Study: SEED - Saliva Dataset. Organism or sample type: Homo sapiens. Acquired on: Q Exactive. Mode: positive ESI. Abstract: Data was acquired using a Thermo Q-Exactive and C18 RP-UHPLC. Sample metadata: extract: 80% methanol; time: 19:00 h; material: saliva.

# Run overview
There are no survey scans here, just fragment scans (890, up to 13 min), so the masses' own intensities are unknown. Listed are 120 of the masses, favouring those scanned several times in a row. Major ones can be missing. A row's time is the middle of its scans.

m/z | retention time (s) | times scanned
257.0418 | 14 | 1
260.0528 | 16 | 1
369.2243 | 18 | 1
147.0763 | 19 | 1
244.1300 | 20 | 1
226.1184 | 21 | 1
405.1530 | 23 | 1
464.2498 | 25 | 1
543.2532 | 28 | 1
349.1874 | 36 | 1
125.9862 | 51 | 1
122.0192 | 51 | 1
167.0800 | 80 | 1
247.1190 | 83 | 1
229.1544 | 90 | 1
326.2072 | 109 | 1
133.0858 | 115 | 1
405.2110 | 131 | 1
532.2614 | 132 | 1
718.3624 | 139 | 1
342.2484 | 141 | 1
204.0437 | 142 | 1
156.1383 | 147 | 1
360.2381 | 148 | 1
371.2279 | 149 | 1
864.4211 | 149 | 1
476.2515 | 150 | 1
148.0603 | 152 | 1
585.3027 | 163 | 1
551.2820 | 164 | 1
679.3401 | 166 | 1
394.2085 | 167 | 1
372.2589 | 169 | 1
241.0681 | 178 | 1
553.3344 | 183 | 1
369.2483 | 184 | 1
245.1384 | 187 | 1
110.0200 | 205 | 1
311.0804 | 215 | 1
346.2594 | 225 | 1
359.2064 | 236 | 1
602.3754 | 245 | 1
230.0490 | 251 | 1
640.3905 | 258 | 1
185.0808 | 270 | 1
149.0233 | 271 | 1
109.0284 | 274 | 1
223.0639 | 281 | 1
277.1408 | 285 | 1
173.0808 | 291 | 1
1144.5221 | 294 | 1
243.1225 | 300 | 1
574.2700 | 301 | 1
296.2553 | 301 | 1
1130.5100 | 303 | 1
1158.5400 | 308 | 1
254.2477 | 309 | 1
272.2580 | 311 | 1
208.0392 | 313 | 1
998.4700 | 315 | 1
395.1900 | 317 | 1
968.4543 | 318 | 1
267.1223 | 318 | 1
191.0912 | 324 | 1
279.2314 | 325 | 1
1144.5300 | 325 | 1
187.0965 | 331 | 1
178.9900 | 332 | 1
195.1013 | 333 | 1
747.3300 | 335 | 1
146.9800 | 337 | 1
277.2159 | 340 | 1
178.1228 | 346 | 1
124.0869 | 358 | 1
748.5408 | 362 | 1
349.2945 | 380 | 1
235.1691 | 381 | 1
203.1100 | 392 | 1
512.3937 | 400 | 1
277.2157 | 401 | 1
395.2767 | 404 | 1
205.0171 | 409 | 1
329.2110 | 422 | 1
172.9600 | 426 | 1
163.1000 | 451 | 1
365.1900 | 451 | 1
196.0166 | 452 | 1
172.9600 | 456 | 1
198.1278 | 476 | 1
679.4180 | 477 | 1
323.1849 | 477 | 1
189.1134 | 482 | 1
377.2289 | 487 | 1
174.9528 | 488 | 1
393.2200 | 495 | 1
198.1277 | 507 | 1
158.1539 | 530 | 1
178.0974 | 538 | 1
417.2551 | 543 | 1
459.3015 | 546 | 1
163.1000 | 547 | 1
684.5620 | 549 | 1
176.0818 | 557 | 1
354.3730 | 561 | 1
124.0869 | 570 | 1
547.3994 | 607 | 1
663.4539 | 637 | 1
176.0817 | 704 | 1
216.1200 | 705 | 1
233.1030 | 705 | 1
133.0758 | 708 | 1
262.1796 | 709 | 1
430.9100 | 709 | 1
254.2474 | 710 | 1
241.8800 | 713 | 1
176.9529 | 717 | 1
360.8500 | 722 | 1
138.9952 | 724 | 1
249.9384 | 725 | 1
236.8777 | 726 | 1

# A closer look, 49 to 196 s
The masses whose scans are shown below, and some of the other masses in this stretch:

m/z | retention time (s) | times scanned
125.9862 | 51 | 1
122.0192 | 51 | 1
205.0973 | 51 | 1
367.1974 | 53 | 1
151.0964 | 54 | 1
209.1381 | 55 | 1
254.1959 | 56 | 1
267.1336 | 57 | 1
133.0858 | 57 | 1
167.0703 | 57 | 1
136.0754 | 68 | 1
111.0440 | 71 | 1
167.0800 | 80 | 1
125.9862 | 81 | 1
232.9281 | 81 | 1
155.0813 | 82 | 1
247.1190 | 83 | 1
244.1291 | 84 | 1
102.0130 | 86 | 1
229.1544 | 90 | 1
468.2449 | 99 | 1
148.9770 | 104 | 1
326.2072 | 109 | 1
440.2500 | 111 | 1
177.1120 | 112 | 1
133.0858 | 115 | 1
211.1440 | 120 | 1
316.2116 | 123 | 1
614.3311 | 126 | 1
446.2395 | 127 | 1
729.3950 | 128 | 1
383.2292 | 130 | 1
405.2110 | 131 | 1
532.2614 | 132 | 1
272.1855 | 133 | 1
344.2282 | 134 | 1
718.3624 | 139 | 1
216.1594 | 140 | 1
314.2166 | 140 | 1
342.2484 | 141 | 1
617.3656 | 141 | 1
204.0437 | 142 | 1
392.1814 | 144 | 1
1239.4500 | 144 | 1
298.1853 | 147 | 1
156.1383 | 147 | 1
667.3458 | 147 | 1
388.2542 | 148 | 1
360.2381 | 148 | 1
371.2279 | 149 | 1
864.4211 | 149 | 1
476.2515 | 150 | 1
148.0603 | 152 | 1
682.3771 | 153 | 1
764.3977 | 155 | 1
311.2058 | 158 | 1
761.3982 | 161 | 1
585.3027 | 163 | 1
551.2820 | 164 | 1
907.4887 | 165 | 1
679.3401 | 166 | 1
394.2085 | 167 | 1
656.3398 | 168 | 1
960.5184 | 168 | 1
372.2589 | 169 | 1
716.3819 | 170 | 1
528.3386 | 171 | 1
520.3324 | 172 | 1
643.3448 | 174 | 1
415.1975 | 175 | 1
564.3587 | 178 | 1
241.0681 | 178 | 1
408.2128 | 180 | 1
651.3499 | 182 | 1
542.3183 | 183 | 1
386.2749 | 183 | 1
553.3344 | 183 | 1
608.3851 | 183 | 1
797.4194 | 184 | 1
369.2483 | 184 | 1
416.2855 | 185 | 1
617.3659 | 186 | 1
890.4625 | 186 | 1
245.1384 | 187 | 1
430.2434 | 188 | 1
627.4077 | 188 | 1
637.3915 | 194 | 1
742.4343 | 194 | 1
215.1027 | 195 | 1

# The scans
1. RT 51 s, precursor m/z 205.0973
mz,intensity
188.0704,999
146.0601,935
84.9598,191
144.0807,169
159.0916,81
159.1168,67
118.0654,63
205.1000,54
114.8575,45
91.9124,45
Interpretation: [M+H]+, C11H12N2O2, NC(Cc1c[nH]c2ccccc12)C(=O)O, Tryptophan [level 2] The spectrum does not separate it from O=C(O)CNCc1c[nH]c2ccccc12.
Assigned peaks:
188.0704 C11H10NO2+
159.0916 C10H11N2+
146.0601 C9H8NO+
144.0807 C10H10N+
118.0654 C8H8N+

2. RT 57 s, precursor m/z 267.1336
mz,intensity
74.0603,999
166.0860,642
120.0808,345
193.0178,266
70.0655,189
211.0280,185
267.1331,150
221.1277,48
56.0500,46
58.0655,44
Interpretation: [M+H]+ of C13H18N2O4. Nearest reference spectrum H-Thr-Phe-OH, CC(O)C(N)C(=O)NC(Cc1ccccc1)C(=O)O; the fit is partial, so an isomer is as likely.
Assigned peaks:
267.1331 C13H19N2O4+ precursor
221.1277 C12H17N2O2+
166.0860 C9H12NO2+
120.0808 C8H10N+
74.0603 C3H8NO+
70.0655 C4H8N+
58.0655 C3H8N+
56.0500 C3H6N+

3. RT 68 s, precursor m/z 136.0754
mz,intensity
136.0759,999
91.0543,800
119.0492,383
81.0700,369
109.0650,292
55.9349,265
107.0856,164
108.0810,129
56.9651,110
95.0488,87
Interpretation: Composition C8H10NO+; not identified further. (p = 1.00).
Assigned peaks:
136.0759 C8H10NO+ precursor
119.0492 C8H7O+
109.0650 C7H9O+
108.0810 C7H10N+
95.0488 C6H7O+
91.0543 C7H7+
81.0700 C6H9+

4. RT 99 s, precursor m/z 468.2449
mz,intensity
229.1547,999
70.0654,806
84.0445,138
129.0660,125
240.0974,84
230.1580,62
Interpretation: Composition C21H34N5O7+; not identified further. (p = 0.99).
Assigned peaks:
240.0974 C10H14N3O4+
229.1547 C11H21N2O3+
129.0660 C5H9N2O2+
84.0445 C4H6NO+
70.0654 C4H8N+

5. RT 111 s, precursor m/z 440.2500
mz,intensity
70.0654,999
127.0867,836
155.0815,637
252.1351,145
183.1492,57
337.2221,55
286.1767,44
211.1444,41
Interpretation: C20H34N5O6+; most likely C20H33N5O6 as [M+H]+. No structure assigned. (p = 1.00).
Assigned peaks:
286.1767 C13H24N3O4+
252.1351 C12H18N3O3+
211.1444 C11H19N2O2+
183.1492 C10H19N2O+
155.0815 C7H11N2O2+
127.0867 C6H11N2O+
70.0654 C4H8N+
Ranked candidates for C20H33N5O6 [M+H]+:
0.08 CCC(C)C(NC(=O)C1CCCN1C(=O)C1CCCN1C(=O)CN)C(=O)NCC(=O)O (in silico)
0.04 CC(C)CC(NC(=O)C1CCCN1C(=O)C1CCCN1C(=O)CN)C(=O)NCC(=O)O (in silico)
0.88 something else

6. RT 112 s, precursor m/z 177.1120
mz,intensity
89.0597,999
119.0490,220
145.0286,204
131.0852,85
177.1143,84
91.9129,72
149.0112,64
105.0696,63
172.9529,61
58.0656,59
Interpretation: Composition C8H17O4+; not identified further. (p = 0.94).
Assigned peaks:
177.1143 C8H17O4+ precursor
105.0696 C8H9+
89.0597 C4H9O2+

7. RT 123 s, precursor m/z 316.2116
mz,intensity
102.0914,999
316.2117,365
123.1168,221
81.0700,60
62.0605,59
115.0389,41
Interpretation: C16H30NO5+; most likely C16H29NO5 as [M+H]+. No structure assigned. (p = 0.92). Class: Fatty Acyls.
Assigned peaks:
316.2117 C16H30NO5+ precursor
123.1168 C9H15+
115.0389 C5H7O3+
102.0914 C5H12NO+
81.0700 C6H9+
62.0605 C2H8NO+
Ranked candidates for C16H29NO5 [M+H]+:
0.11 COC(=O)CCC(=O)OCCN1C(C)(C)CC(O)CC1(C)C
0.03 CC1(C)CC(OC(=O)CCCC(=O)O)CC(C)(C)N1CCO (in silico)
0.03 COC(=O)CCC(=O)OC1CC(C)(C)N(CCO)C(C)(C)C1 (in silico)
0.83 something else

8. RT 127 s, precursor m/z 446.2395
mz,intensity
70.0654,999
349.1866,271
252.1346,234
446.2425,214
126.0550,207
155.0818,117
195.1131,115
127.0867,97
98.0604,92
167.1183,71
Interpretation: C22H32N5O5+; most likely C22H31N5O5 as [M+H]+. No structure assigned. (p = 0.98). Class: Carboxylic acids and derivatives.
Assigned peaks:
446.2425 C22H32N5O5+ precursor
349.1866 C17H25N4O4+
252.1346 C12H18N3O3+
195.1131 C10H15N2O2+
167.1183 C9H15N2O+
155.0818 C7H11N2O2+
127.0867 C6H11N2O+
126.0550 C6H8NO2+
98.0604 C5H8NO+
70.0654 C4H8N+
Ranked candidates for C22H31N5O5 [M+H]+:
0.20 O=C1NCC(=O)N2CCCC2C(=O)N2CCCC2C(=O)N2CCCC2C(=O)N2CCCC12 (in silico)
0.80 something else

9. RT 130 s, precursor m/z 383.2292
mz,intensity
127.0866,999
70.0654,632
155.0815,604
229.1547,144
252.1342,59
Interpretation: C18H31N4O5+; most likely C18H30N4O5 as [M+H]+. No structure assigned. (p = 1.00).
Assigned peaks:
252.1342 C12H18N3O3+
229.1547 C11H21N2O3+
155.0815 C7H11N2O2+
127.0866 C6H11N2O+
70.0654 C4H8N+
Ranked candidates for C18H30N4O5 [M+H]+:
0.10 CC(C)CC(NC(=O)C1CCCN1C(=O)C1CCCN1C(=O)CN)C(=O)O (in silico)
0.06 CCC(C)C(NC(=O)C1CCCN1C(=O)C1CCCN1C(=O)CN)C(=O)O (in silico)
0.84 something else

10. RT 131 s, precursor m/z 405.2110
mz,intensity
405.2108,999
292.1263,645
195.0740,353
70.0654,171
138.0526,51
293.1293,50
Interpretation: Elutes with scan 9, and together they fit one molecule, C18H30N4O5, as [M+H]+ there and [M+Na]+ here. That would make the ion C18H30N4NaO5+.
Assigned peaks:
405.2108 C18H30N4NaO5+ precursor
292.1263 C12H19N3NaO4+
195.0740 C7H12N2NaO3+
138.0526 C5H9NNaO2+
70.0654 C4H8N+
Ranked candidates for C18H30N4O5 [M+Na]+:
0.09 CC(C)CC(NC(=O)C1CCCN1C(=O)C1CCCN1C(=O)CN)C(=O)O (in silico)
0.07 CCC(C)C(NC(=O)C1CCCN1C(=O)C1CCCN1C(=O)CN)C(=O)O (in silico)
0.84 something else

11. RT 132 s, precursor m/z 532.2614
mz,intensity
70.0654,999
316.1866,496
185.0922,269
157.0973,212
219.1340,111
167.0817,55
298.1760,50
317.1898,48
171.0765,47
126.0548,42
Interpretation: C22H38N5O10+; most likely C22H37N5O10 as [M+H]+. No structure assigned. (p = 0.99).
Assigned peaks:
316.1866 C14H26N3O5+
298.1760 C14H24N3O4+
219.1340 C9H19N2O4+
185.0922 C8H13N2O3+
171.0765 C7H11N2O3+
167.0817 C8H11N2O2+
157.0973 C7H13N2O2+
126.0548 C6H8NO2+
70.0654 C4H8N+

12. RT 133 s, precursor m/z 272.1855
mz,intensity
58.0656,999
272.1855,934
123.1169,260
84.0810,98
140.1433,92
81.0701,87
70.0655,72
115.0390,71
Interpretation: C14H26NO4+; most likely C14H25NO4 as [M+H]+. No structure assigned. (p = 0.98).
Assigned peaks:
272.1855 C14H26NO4+ precursor
140.1433 C9H18N+
123.1169 C9H15+
115.0390 C5H7O3+
84.0810 C5H10N+
81.0701 C6H9+
70.0655 C4H8N+
58.0656 C3H8N+
Ranked candidates for C14H25NO4 [M+H]+:
0.25 COC(=O)CCC(=O)OC1CC(C)(C)NC(C)(C)C1
0.23 CC1(C)CC(OC(=O)CCCC(=O)O)CC(C)(C)N1
0.04 CC(CC(=O)OC1CC(C)(C)NC(C)(C)C1)C(=O)O
0.48 something else

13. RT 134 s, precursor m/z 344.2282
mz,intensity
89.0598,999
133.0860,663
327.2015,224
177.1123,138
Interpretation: Best structure, with high confidence: heptaethylene glycol, OCCOCCOCCOCCOCCOCCOCCO (C14H30O8, [M+NH4]+). (p = 0.96).
Assigned peaks:
327.2015 C14H31O8+
177.1123 C8H17O4+ from *CCOCCOCCOCCO
133.0860 C6H13O3+ from *CCOCCOCCO
89.0598 C4H9O2+ from *CCOCCO
Ranked candidates for C14H30O8 [M+NH4]+:
0.96 heptaethylene glycol, OCCOCCOCCOCCOCCOCCOCCO
0.04 something else

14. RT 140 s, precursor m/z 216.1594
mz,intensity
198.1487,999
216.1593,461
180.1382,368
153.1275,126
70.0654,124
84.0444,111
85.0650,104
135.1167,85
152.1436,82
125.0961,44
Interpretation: C11H22NO3+; most likely C11H21NO3 as [M+H]+. No structure assigned. (p = 0.93).
Assigned peaks:
216.1593 C11H22NO3+ precursor
198.1487 C11H20NO2+
180.1382 C11H18NO+
153.1275 C10H17O+
152.1436 C10H18N+
135.1167 C10H15+
125.0961 C8H13O+
85.0650 C5H9O+
84.0444 C4H6NO+
70.0654 C4H8N+

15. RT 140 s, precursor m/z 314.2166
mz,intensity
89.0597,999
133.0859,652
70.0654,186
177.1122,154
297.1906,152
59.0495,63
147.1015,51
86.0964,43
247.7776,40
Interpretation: C13H32NO7+; most likely C13H28O7 as [M+NH4]+. No structure assigned. (p = 0.97). Class: Organooxygen compounds.
Assigned peaks:
297.1906 C13H29O7+
147.1015 C7H15O3+
133.0859 C6H13O3+
89.0597 C4H9O2+
59.0495 C3H7O+

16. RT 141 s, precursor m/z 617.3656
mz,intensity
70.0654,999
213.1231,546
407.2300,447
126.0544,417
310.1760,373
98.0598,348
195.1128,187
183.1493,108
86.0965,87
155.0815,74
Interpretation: C31H49N6O7+; most likely C31H48N6O7 as [M+H]+. No structure assigned. (p = 0.98).
Assigned peaks:
407.2300 C20H31N4O5+
310.1760 C15H24N3O4+
213.1231 C10H17N2O3+
195.1128 C10H15N2O2+
183.1493 C10H19N2O+
155.0815 C7H11N2O2+
126.0544 C6H8NO2+
98.0598 C5H8NO+
86.0965 C5H12N+
70.0654 C4H8N+
Ranked candidates for C31H48N6O7 [M+H]+:
0.23 CC(C)CC(N)C(=O)N1CCCC1C(=O)N1CCCC1C(=O)N1CCCC1C(=O)N1CCCC1C(=O)N1CCCC1C(=O)O
0.12 CCC(C)C(N)C(=O)N1CCCC1C(=O)N1CCCC1C(=O)N1CCCC1C(=O)N1CCCC1C(=O)N1CCCC1C(=O)O (in silico)
0.65 something else

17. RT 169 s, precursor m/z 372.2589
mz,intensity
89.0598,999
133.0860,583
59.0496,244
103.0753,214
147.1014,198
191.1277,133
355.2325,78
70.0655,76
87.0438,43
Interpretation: C16H38NO8+; most likely C16H34O8 as [M+NH4]+. No structure assigned. (p = 1.00). Class: Organooxygen compounds.
Assigned peaks:
355.2325 C16H35O8+
191.1277 C9H19O4+
147.1014 C7H15O3+
133.0860 C6H13O3+
103.0753 C5H11O2+
89.0598 C4H9O2+
87.0438 C4H7O2+
59.0496 C3H7O+
Ranked candidates for C16H34O8 [M+NH4]+:
0.08 COCCOCCOCCOCCOCCOCCOCCOC
0.06 CC(O)COC(C)COCCOCCOCCOCCOCCO (in silico)
0.04 OCCCOCCOCCOCCOCCOCCOCCCO
0.82 something else

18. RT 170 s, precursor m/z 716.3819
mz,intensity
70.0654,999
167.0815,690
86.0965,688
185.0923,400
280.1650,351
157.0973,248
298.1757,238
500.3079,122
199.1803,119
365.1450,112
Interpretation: C31H54N7O12+; most likely C31H53N7O12 as [M+H]+. No structure assigned. (p = 0.98).
Assigned peaks:
298.1757 C14H24N3O4+
280.1650 C14H22N3O3+
199.1803 C11H23N2O+
185.0923 C8H13N2O3+
167.0815 C8H11N2O2+
157.0973 C7H13N2O2+
86.0965 C5H12N+
70.0654 C4H8N+

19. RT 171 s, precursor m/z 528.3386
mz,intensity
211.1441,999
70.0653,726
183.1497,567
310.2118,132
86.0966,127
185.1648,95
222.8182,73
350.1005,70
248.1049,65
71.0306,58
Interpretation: C25H46N5O7+; most likely C25H45N5O7 as [M+H]+. No structure assigned. (p = 0.97).
Assigned peaks:
310.2118 C16H28N3O3+
211.1441 C11H19N2O2+
185.1648 C10H21N2O+
183.1497 C10H19N2O+
86.0966 C5H12N+
70.0653 C4H8N+

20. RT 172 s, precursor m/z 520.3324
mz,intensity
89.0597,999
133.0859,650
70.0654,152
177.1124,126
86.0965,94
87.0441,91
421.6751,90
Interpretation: Composition C22H50NO12+; not identified further. (p = 0.98).
Assigned peaks:
177.1124 C8H17O4+
133.0859 C6H13O3+
89.0597 C4H9O2+
87.0441 C4H7O2+

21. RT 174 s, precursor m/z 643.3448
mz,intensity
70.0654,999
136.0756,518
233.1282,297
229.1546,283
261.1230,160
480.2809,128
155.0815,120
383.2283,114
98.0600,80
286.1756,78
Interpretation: C32H47N6O8+; most likely C32H46N6O8 as [M+H]+. No structure assigned. (p = 1.00).
Assigned peaks:
480.2809 C23H38N5O6+
383.2283 C18H31N4O5+
286.1756 C13H24N3O4+
261.1230 C14H17N2O3+
233.1282 C13H17N2O2+
229.1546 C11H21N2O3+
155.0815 C7H11N2O2+
136.0756 C8H10NO+
98.0600 C5H8NO+
70.0654 C4H8N+
Ranked candidates for C32H46N6O8 [M+H]+:
0.09 CCC(C)C(NC(=O)C1CCCN1C(=O)CNC(=O)C1CCCN1C(=O)C1CCCN1C(=O)C(N)Cc1ccc(O)cc1)C(=O)O (in silico)
0.07 CC(C)CC(NC(=O)C1CCCN1C(=O)CNC(=O)C1CCCN1C(=O)C1CCCN1C(=O)C(N)Cc1ccc(O)cc1)C(=O)O (in silico)
0.84 something else

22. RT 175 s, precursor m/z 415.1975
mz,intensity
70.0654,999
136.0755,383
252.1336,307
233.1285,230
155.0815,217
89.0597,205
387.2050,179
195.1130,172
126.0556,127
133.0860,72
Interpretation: C21H27N4O5+; most likely C21H26N4O5 as [M+H]+. No structure assigned. (p = 1.00). Class: Carboxylic acids and derivatives.
Assigned peaks:
252.1336 C12H18N3O3+
233.1285 C13H17N2O2+
195.1130 C10H15N2O2+
155.0815 C7H11N2O2+
136.0755 C8H10NO+
126.0556 C6H8NO2+
70.0654 C4H8N+
Ranked candidates for C21H26N4O5 [M+H]+:
0.17 O=C1NCC(=O)N2CCCC2C(=O)N2CCCC2C(=O)NC1Cc1ccc(O)cc1 (in silico)
0.05 O=C1CNC(=O)C2CCCN2C(=O)C2CCCN2C(=O)C(Cc2ccc(O)cc2)N1 (in silico)
0.03 O=C1NC(Cc2ccc(O)cc2)C(=O)N2CCCC2C(=O)NCC(=O)N2CCCC12 (in silico)
0.75 something else

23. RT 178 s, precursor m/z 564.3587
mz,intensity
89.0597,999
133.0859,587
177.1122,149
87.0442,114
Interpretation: C24H50O13, [M+NH4]+: dodecaethylene glycol or an isomer (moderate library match). OCCOCCOCCOCCOCCOCCOCCOCCOCCOCCOCCOCCO.
Assigned peaks:
177.1122 C8H17O4+
133.0859 C6H13O3+
89.0597 C4H9O2+
87.0442 C4H7O2+

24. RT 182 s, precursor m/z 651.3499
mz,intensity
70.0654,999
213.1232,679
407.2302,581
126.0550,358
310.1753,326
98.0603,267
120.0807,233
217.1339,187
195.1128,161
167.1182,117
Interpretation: C34H47N6O7+; most likely C34H46N6O7 as [M+H]+. No structure assigned. (p = 0.99).
Assigned peaks:
310.1753 C15H24N3O4+
217.1339 C13H17N2O+
213.1232 C10H17N2O3+
195.1128 C10H15N2O2+
167.1182 C9H15N2O+
126.0550 C6H8NO2+
120.0807 C8H10N+
98.0603 C5H8NO+
70.0654 C4H8N+
Ranked candidates for C34H46N6O7 [M+H]+:
0.15 NC(Cc1ccccc1)C(=O)N1CCCC1C(=O)N1CCCC1C(=O)N1CCCC1C(=O)N1CCCC1C(=O)N1CCCC1C(=O)O (in silico)
0.85 something else

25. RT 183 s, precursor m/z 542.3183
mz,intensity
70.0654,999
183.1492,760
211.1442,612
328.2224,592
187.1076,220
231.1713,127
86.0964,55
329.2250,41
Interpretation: C25H44N5O8+; most likely C25H43N5O8 as [M+H]+. No structure assigned. (p = 1.00).
Assigned peaks:
328.2224 C16H30N3O4+
231.1713 C11H23N2O3+
211.1442 C11H19N2O2+
187.1076 C8H15N2O3+
183.1492 C10H19N2O+
86.0964 C5H12N+
70.0654 C4H8N+
Ranked candidates for C25H43N5O8 [M+H]+:
0.14 CC(C)CC(NC(=O)C1CCCN1C(=O)C(NC(=O)C(N)CC(=O)O)C(C)C)C(=O)NC(C(=O)O)C(C)C (in silico)
0.06 CCC(C)C(NC(=O)C1CCCN1C(=O)C(NC(=O)C(N)CC(=O)O)C(C)C)C(=O)NC(C(=O)O)C(C)C (in silico)
0.80 something else

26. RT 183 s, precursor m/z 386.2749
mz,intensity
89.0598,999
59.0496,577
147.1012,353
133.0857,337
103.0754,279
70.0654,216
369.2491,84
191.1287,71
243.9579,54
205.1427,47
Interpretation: Composition C17H40NO8+; not identified further. (p = 1.00). Class: Organooxygen compounds.
Assigned peaks:
369.2491 C17H37O8+
205.1427 C10H21O4+
191.1287 C9H19O4+
147.1012 C7H15O3+
133.0857 C6H13O3+
103.0754 C5H11O2+
89.0598 C4H9O2+
59.0496 C3H7O+

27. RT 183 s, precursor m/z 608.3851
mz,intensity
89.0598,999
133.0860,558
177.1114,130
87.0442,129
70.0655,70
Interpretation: Composition C26H58NO14+; not identified further. (p = 0.99).
Assigned peaks:
177.1114 C8H17O4+
133.0860 C6H13O3+
89.0598 C4H9O2+
87.0442 C4H7O2+

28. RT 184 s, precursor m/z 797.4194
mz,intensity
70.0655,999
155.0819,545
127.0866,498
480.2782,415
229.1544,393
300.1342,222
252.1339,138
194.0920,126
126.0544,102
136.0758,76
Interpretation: C39H57N8O10+; most likely C39H56N8O10 as [M+H]+. No structure assigned. (p = 0.94). Class: Polypeptides.
Assigned peaks:
480.2782 C18H38N7O8+
300.1342 C16H18N3O3+
252.1339 C12H18N3O3+
229.1544 C11H21N2O3+
194.0920 C9H12N3O2+
155.0819 C7H11N2O2+
136.0758 C8H10NO+
127.0866 C6H11N2O+
126.0544 C6H8NO2+
70.0655 C4H8N+

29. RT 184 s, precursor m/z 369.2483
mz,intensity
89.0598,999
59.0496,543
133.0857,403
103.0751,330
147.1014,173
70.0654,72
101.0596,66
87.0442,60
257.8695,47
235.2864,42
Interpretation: C17H37O8+; most likely C17H36O8 as [M+H]+. No structure assigned. (p = 0.98). Class: Organooxygen compounds.
Assigned peaks:
147.1014 C7H15O3+
133.0857 C6H13O3+
103.0751 C5H11O2+
101.0596 C5H9O2+
89.0598 C4H9O2+
87.0442 C4H7O2+
59.0496 C3H7O+

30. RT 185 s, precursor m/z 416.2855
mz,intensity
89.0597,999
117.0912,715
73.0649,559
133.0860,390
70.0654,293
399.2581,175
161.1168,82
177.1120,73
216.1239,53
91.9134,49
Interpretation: Composition C18H42NO9+; not identified further. (p = 1.00). Class: Organooxygen compounds.
Assigned peaks:
399.2581 C18H39O9+
216.1239 C10H18NO4+
177.1120 C8H17O4+
161.1168 C8H17O3+
133.0860 C6H13O3+
117.0912 C6H13O2+
89.0597 C4H9O2+
73.0649 C4H9O+

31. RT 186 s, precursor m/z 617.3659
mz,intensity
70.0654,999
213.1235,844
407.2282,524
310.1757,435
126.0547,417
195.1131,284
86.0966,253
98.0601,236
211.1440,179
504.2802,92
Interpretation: C31H49N6O7+; most likely C31H48N6O7 as [M+H]+. No structure assigned. (p = 0.99).
Assigned peaks:
504.2802 C25H38N5O6+
407.2282 C20H31N4O5+
310.1757 C15H24N3O4+
213.1235 C10H17N2O3+
211.1440 C11H19N2O2+
195.1131 C10H15N2O2+
126.0547 C6H8NO2+
98.0601 C5H8NO+
86.0966 C5H12N+
70.0654 C4H8N+
Ranked candidates for C31H48N6O7 [M+H]+:
0.23 CC(C)CC(N)C(=O)N1CCCC1C(=O)N1CCCC1C(=O)N1CCCC1C(=O)N1CCCC1C(=O)N1CCCC1C(=O)O
0.12 CCC(C)C(N)C(=O)N1CCCC1C(=O)N1CCCC1C(=O)N1CCCC1C(=O)N1CCCC1C(=O)N1CCCC1C(=O)O (in silico)
0.65 something else

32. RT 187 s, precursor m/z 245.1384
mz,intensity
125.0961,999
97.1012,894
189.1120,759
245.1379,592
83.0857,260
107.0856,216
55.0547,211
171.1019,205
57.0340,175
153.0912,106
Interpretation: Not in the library, but it fragments like Diethyl 2-methyl-3-oxosuccinate (CCOC(=O)C(=O)C(C)C(=O)OCC) offset by +42.0470 = +C3H6. That gives C12H20O5 ([M+H]+). The formula is firmer than the structure.
Assigned peaks:
245.1379 C12H21O5+ precursor
189.1120 C9H17O4+
171.1019 C9H15O3+
153.0912 C9H13O2+
125.0961 C8H13O+
107.0856 C8H11+
97.1012 C7H13+
83.0857 C6H11+
57.0340 C3H5O+
55.0547 C4H7+

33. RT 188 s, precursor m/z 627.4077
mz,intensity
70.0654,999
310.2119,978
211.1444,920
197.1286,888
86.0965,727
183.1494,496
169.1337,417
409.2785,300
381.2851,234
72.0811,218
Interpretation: C30H55N6O8+; most likely C30H54N6O8 as [M+H]+. No structure assigned. (p = 1.00).
Assigned peaks:
310.2119 C16H28N3O3+
211.1444 C11H19N2O2+
197.1286 C10H17N2O2+
183.1494 C10H19N2O+
169.1337 C9H17N2O+
86.0965 C5H12N+
72.0811 C4H10N+
70.0654 C4H8N+

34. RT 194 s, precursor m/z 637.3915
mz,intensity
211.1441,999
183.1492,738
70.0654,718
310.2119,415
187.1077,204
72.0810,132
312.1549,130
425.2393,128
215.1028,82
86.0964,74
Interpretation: C31H53N6O8+; most likely C31H52N6O8 as [M+H]+. No structure assigned. (p = 0.99).
Assigned peaks:
425.2393 C20H33N4O6+
312.1549 C14H22N3O5+
310.2119 C16H28N3O3+
215.1028 C9H15N2O4+
211.1441 C11H19N2O2+
187.1077 C8H15N2O3+
183.1492 C10H19N2O+
86.0964 C5H12N+
72.0810 C4H10N+
70.0654 C4H8N+

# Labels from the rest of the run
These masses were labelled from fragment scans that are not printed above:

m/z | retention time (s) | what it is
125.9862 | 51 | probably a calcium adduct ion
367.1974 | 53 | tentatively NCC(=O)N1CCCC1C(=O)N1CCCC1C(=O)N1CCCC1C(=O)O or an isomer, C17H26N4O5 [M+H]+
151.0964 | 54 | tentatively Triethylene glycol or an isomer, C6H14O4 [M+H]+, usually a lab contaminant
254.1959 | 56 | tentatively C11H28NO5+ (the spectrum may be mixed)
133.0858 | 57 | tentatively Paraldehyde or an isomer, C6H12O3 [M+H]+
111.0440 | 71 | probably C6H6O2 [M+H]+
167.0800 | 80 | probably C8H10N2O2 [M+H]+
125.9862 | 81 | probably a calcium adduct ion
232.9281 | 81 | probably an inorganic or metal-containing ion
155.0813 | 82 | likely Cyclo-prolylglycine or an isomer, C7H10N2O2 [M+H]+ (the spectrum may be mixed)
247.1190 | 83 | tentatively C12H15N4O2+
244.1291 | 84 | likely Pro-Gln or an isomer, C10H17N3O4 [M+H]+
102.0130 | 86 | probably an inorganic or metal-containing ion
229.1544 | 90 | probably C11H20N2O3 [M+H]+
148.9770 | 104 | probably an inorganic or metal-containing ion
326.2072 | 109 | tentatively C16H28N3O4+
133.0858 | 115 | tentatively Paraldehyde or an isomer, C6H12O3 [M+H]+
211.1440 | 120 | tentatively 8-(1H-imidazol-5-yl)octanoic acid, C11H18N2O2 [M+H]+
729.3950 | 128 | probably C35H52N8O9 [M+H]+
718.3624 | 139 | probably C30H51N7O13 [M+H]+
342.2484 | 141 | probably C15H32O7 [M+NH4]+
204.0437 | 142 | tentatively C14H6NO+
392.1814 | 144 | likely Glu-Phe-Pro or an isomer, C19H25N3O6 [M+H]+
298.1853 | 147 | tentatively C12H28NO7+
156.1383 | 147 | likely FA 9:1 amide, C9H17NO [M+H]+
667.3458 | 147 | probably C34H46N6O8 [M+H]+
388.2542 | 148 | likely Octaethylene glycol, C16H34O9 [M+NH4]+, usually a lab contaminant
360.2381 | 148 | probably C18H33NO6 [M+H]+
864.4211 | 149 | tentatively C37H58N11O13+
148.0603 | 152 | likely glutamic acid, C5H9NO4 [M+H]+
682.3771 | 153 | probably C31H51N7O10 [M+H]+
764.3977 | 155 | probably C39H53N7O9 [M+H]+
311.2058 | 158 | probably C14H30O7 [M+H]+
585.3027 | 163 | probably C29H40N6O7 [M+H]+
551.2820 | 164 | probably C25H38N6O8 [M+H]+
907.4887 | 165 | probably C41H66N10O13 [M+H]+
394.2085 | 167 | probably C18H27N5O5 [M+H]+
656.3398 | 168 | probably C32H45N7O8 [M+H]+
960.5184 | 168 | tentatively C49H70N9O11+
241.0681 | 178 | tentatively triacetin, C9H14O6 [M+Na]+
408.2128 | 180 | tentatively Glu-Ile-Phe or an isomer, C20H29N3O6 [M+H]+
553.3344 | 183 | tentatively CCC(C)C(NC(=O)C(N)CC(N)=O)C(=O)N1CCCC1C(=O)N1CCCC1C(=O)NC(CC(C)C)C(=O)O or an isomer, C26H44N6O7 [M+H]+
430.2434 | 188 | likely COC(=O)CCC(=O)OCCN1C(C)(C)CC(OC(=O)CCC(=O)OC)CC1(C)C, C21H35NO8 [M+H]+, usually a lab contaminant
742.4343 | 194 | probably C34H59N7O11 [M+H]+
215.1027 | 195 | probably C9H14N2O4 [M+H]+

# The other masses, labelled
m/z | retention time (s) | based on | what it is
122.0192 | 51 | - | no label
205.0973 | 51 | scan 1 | putatively Tryptophan or an isomer, C11H12N2O2 [M+H]+
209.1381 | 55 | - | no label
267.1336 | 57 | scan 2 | tentatively H-Thr-Phe-OH or an isomer, C13H18N2O4 [M+H]+
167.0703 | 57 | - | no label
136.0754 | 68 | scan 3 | C8H10NO+
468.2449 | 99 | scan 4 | C21H34N5O7+
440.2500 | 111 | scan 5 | probably C20H33N5O6 [M+H]+
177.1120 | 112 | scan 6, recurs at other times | C8H17O4+ (perhaps background, or a peak's tail)
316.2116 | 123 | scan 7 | probably C16H29NO5 [M+H]+
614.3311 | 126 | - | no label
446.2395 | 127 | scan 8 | probably C22H31N5O5 [M+H]+
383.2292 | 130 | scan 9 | probably C18H30N4O5 [M+H]+
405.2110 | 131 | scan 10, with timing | probably [M+Na]+ of the molecule that gives 383.2292 (C18H30N4O5)
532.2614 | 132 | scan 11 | probably C22H37N5O10 [M+H]+
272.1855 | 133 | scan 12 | probably C14H25NO4 [M+H]+
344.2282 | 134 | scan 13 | heptaethylene glycol, C14H30O8 [M+NH4]+, usually a lab contaminant
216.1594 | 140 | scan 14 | probably C11H21NO3 [M+H]+
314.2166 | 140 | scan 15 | probably C13H28O7 [M+NH4]+
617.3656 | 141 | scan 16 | probably C31H48N6O7 [M+H]+
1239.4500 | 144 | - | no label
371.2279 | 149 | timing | probably [M+H]+ of the molecule that gives 388.2542 (likely Octaethylene glycol), usually a lab contaminant
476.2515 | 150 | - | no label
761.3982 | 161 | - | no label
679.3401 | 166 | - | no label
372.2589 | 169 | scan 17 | probably C16H34O8 [M+NH4]+
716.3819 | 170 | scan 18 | probably C31H53N7O12 [M+H]+
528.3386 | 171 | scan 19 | probably C25H45N5O7 [M+H]+
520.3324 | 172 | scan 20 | C22H50NO12+, in a PEG-type series, so probably a contaminant
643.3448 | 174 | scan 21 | probably C32H46N6O8 [M+H]+
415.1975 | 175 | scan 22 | probably C21H26N4O5 [M+H]+
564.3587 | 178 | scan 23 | tentatively dodecaethylene glycol or an isomer, C24H50O13 [M+NH4]+, usually a lab contaminant
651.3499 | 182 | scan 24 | probably C34H46N6O7 [M+H]+
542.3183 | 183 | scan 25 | probably C25H43N5O8 [M+H]+
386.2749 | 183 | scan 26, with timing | probably [M+NH4]+ of the molecule that gives 369.2483 (C17H36O8)
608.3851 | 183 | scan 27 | C26H58NO14+, in a PEG-type series, so probably a contaminant
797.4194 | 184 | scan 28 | probably C39H56N8O10 [M+H]+
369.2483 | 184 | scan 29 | probably C17H36O8 [M+H]+
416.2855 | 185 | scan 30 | C18H42NO9+
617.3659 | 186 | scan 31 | probably C31H48N6O7 [M+H]+
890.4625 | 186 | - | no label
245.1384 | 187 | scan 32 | probably C12H20O5 [M+H]+
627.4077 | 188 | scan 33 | probably C30H54N6O8 [M+H]+
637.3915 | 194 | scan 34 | probably C31H52N6O8 [M+H]+

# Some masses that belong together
- At 130 s, 2 masses probably come from one molecule, C18H30N4O5: 383.2292 [M+H]+ and 405.2110 [M+Na]+.
- At 148 s, 2 masses probably come from one molecule, likely Octaethylene glycol (C16H34O9), usually a lab contaminant: 388.2542 [M+NH4]+ and 371.2279 [M+H]+.
- At 184 s, 2 masses probably come from one molecule, C17H36O8: 369.2483 [M+H]+ and 386.2749 [M+NH4]+.